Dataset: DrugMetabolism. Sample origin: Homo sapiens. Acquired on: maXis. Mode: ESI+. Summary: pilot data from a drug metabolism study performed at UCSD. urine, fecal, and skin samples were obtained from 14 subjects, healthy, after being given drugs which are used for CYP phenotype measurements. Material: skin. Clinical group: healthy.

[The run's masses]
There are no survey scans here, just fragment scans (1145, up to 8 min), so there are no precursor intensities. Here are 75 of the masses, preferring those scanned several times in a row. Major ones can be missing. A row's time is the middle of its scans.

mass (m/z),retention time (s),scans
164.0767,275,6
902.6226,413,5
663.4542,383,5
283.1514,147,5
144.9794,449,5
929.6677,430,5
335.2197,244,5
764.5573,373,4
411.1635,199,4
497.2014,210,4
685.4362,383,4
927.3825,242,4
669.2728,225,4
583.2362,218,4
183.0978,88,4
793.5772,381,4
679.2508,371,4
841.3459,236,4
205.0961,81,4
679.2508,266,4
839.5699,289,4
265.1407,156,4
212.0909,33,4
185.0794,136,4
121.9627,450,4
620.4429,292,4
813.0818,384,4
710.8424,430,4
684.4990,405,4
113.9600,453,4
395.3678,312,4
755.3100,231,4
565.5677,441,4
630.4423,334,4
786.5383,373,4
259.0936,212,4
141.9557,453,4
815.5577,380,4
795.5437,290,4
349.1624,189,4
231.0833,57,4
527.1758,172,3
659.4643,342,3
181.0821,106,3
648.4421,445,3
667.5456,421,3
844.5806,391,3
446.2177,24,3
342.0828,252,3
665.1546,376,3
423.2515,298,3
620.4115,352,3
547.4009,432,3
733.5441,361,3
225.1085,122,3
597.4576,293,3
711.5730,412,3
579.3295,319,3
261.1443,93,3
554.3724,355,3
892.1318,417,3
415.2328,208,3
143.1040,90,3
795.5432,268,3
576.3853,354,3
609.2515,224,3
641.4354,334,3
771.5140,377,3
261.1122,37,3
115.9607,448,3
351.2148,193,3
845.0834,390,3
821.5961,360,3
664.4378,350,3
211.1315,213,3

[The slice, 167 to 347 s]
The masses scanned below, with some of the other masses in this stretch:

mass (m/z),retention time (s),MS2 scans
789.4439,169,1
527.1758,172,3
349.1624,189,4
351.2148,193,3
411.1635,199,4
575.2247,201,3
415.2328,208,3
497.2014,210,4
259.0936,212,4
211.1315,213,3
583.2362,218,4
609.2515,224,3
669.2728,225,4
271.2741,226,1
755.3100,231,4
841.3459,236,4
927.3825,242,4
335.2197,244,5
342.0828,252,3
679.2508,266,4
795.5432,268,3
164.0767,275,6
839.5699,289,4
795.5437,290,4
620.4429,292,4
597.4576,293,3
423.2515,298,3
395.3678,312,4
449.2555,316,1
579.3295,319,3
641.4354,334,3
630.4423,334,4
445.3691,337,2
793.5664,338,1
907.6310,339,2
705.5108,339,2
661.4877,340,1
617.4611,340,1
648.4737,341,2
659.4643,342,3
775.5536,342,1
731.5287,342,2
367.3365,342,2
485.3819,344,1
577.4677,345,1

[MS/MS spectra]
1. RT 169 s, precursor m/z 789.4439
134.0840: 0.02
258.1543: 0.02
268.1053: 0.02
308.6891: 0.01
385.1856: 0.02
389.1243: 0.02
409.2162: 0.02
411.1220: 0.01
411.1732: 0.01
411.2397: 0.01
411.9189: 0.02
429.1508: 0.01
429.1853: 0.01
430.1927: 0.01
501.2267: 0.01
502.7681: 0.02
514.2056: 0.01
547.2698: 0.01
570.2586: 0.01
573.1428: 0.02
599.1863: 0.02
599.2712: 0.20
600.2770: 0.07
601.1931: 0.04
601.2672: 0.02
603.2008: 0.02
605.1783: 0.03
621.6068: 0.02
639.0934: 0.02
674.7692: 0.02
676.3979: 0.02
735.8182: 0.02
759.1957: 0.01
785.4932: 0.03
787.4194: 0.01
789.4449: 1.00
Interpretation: Tentative composition C41H66NaO13+. A better scan would help confirm this. Estimated probability 0.73.
Peaks: m/z 411.2397 C22H35O7+; m/z 789.4449 C41H66NaO13+ (precursor)

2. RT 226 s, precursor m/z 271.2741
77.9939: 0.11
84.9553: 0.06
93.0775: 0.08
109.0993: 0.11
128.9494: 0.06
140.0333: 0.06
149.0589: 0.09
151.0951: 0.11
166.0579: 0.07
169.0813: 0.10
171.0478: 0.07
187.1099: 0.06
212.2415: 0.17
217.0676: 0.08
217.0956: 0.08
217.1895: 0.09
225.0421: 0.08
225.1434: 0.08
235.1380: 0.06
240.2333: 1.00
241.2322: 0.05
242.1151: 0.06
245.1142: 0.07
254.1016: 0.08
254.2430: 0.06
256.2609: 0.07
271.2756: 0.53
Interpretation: Tentatively putrescine-C12:0, CCCCCCCCCCCC(=O)NCCCCN or a related isomer (C16H34N2O, [M+H]+). Estimated probability 0.58.
Peaks: m/z 109.0993 C8H13+; m/z 240.2333 C15H30NO+ (CH5N lost); m/z 271.2756 C16H35N2O+ (precursor)

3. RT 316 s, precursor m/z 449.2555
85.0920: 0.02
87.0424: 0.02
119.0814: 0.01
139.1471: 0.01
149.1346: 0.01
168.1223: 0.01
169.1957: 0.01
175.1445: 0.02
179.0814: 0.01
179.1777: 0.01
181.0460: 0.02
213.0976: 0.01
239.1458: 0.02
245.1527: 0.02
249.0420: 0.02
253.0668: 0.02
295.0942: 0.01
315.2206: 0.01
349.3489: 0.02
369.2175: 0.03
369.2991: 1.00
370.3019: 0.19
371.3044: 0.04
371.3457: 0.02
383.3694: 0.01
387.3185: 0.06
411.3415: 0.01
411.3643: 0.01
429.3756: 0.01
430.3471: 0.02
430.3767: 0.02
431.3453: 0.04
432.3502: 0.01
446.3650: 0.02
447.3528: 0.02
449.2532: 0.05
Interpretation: Likely 2-[2-(2-tetradecoxyethoxy)ethoxy]ethyl hydrogen sulfate, CCCCCCCCCCCCCCOCCOCCOCCOS(=O)(=O)O or a close isomer (C20H42O7S, [M+Na]+). Estimated probability 0.76. Class: Organic sulfuric acids and derivatives.
Peaks: m/z 369.2991 C20H42NaO4+ (SO3 lost); m/z 449.2532 C20H42NaO7S+ (precursor)

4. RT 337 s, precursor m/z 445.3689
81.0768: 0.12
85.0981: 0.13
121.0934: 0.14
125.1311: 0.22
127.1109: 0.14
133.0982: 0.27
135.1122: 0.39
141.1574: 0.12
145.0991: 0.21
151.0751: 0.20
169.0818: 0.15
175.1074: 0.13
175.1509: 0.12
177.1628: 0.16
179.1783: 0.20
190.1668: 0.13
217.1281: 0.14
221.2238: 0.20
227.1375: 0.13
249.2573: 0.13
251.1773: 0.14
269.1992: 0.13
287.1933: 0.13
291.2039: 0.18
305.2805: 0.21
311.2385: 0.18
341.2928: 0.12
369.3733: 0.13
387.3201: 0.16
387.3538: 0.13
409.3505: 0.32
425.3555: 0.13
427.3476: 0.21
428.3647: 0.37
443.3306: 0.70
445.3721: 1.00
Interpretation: Small ions: 125.1311 C9H17+.

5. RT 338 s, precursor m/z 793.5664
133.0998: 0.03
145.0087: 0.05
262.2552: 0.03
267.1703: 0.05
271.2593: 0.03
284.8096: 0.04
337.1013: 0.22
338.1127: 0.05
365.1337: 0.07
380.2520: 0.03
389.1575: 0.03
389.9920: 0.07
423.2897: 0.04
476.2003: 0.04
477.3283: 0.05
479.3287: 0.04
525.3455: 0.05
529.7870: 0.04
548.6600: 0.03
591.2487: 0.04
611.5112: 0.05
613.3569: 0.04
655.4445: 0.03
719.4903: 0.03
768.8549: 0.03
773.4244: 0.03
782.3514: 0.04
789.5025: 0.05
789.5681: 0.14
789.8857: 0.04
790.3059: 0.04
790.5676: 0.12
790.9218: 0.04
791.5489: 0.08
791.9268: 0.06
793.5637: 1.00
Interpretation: Composition C40H82NaO13+; not identified further. This ion alone may not settle the call.

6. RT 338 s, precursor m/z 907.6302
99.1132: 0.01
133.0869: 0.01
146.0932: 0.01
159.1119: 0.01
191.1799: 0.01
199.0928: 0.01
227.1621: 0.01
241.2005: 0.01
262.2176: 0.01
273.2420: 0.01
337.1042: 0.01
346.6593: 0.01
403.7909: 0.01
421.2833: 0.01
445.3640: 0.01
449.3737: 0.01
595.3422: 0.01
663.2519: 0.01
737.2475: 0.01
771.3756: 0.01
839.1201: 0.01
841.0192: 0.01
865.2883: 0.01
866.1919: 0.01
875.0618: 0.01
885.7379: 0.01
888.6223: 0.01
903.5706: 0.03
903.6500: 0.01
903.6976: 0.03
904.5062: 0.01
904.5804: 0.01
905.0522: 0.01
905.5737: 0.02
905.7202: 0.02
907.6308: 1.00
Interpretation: Tentative composition C46H92NaO15+. This ion alone may not settle the call.

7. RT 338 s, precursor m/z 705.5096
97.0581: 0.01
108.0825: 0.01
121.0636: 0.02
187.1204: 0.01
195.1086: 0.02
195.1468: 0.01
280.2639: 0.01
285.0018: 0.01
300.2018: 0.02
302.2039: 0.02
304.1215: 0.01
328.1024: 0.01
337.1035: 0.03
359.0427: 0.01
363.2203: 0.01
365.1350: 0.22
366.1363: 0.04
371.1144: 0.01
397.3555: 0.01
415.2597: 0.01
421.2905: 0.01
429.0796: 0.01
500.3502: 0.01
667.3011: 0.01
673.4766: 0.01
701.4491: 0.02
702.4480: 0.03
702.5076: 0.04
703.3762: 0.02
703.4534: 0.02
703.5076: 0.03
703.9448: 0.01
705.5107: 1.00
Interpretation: Tentative composition C36H74NaO11+. This ion alone may not settle the call.

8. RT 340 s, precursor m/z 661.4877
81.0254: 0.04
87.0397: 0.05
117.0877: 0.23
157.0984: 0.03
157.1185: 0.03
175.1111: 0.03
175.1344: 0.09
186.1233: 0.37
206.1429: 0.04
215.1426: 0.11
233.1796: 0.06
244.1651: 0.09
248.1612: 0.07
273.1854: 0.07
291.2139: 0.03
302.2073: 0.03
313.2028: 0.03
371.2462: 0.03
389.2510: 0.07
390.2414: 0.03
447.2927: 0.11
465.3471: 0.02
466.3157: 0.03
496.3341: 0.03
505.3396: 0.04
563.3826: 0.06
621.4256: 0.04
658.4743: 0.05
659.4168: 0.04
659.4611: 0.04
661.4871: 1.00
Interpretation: C34H70NaO10+; most likely C34H70O10 as [M+Na]+. No structure assigned. Estimated probability 0.87. Class: Organooxygen compounds. This ion alone may not settle the call.
Peaks: m/z 175.1111 C12H15O+; m/z 215.1426 C15H19O+; m/z 273.1854 C18H25O2+; m/z 291.2139 C15H31O5+; m/z 313.2028 C17H29O5+; m/z 389.2510 C18H38NaO7+; m/z 447.2927 C21H44NaO8+; m/z 661.4871 C34H70NaO10+ (precursor)

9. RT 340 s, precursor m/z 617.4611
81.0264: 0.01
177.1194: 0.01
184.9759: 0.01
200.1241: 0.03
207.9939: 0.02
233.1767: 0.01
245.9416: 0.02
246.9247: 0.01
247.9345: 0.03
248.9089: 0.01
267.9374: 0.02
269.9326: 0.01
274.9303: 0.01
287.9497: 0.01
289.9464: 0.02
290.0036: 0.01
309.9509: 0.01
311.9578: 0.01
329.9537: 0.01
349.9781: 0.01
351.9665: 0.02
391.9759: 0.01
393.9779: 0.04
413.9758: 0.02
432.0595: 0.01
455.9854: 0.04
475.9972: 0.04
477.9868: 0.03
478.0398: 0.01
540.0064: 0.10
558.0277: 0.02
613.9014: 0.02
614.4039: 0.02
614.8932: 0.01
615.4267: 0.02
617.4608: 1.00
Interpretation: Tentative composition C32H66NaO9+. This ion alone may not settle the call.

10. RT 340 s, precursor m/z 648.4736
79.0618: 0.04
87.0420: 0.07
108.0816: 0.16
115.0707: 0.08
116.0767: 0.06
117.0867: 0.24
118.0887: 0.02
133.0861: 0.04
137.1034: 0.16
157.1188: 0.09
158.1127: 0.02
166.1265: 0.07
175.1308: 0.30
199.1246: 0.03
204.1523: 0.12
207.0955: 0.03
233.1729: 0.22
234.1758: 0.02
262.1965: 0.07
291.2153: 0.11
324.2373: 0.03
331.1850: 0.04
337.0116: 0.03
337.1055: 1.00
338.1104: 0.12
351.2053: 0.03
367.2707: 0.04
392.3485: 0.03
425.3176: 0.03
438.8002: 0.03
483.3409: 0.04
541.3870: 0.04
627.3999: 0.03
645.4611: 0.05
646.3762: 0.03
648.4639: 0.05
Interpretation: Small ions: 108.0816 C7H10N+, 87.0420 C4H7O2+.

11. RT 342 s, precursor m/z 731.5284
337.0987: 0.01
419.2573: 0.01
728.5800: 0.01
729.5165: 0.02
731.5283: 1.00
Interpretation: Tentative composition C38H76NaO11+. This ion alone may not settle the call.

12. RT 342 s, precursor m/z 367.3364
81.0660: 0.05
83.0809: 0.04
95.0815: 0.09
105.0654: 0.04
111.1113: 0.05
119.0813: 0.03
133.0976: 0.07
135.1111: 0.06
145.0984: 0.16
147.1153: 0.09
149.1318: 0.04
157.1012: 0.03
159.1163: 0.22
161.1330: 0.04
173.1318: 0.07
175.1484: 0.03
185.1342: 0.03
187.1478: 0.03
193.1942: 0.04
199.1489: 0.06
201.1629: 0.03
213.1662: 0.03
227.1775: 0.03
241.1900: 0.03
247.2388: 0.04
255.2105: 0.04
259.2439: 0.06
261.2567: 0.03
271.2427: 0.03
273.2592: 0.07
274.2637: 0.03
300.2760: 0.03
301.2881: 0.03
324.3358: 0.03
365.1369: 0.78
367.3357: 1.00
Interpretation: Tentative composition C27H43+.

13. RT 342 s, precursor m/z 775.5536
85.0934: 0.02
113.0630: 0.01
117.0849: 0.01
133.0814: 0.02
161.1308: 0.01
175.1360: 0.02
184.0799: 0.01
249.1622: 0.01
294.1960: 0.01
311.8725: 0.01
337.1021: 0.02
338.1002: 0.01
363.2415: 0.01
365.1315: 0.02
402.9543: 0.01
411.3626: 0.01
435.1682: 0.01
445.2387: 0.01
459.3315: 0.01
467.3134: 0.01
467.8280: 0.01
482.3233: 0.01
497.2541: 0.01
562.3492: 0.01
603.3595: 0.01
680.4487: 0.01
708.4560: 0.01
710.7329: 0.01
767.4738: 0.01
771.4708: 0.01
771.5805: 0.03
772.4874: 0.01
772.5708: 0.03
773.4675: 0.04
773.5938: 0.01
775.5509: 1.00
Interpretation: Tentative composition C45H77NO7P+. What was isolated is the M+1 isotope of that ion.

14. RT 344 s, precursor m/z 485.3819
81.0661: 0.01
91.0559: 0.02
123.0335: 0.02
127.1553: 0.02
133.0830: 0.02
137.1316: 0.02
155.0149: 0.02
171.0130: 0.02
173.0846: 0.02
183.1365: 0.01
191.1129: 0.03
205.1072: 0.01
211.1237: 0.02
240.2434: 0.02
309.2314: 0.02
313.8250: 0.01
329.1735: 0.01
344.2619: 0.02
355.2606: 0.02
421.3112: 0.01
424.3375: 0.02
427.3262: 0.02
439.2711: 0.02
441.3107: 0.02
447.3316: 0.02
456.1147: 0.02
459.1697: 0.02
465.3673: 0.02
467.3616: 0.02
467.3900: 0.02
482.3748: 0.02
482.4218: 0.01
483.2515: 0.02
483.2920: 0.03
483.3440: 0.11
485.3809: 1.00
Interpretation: Tentative composition C26H54NaO6+. This ion alone may not settle the call.

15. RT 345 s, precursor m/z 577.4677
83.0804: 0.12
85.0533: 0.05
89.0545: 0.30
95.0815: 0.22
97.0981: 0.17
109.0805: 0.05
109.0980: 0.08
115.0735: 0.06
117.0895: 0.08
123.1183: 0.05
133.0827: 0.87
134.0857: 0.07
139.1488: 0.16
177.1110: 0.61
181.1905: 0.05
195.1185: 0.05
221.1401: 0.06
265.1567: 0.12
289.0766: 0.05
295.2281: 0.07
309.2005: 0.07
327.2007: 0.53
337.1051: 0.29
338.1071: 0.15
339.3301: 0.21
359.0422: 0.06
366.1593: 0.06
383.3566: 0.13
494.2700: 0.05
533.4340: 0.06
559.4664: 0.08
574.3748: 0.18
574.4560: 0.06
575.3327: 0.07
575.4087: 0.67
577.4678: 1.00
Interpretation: Tentative composition C32H65O8+.

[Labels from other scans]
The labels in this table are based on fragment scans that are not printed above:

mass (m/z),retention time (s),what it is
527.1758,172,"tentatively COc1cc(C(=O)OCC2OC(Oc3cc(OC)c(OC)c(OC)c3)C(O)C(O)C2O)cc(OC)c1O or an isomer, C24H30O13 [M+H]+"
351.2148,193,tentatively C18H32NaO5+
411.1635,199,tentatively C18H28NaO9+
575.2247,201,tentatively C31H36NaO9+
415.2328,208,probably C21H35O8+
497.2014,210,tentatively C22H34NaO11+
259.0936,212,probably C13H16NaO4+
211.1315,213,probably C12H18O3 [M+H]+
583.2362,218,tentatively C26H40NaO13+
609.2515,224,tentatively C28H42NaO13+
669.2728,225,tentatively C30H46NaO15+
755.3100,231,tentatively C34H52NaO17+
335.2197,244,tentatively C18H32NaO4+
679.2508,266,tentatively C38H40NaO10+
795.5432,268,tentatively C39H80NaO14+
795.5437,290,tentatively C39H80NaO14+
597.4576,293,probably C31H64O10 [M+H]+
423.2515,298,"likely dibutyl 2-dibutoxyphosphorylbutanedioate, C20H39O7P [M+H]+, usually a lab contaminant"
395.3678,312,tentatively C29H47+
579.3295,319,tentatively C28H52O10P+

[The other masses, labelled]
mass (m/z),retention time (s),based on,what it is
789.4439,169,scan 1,tentatively C41H66NaO13+
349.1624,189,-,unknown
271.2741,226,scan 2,"tentatively putrescine-C12:0 or an isomer, C16H34N2O [M+H]+"
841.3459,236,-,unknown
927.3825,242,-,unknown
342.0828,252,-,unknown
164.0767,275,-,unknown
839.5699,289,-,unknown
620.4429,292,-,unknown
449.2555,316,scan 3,"likely 2-[2-(2-tetradecoxyethoxy)ethoxy]ethyl hydrogen sulfate or an isomer, C20H42O7S [M+Na]+, usually a lab contaminant"
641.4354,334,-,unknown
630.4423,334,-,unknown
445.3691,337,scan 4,unknown
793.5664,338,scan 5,probably C40H82NaO13+
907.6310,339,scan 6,tentatively C46H92NaO15+
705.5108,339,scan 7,tentatively C36H74NaO11+
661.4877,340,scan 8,probably C34H70O10 [M+Na]+
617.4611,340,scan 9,tentatively C32H66NaO9+
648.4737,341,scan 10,unknown
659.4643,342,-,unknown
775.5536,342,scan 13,perhaps an isotope peak of C45H77NO7P+
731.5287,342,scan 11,tentatively C38H76NaO11+
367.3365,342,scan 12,tentatively C27H43+
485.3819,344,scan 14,tentatively C26H54NaO6+
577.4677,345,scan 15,tentatively C32H65O8+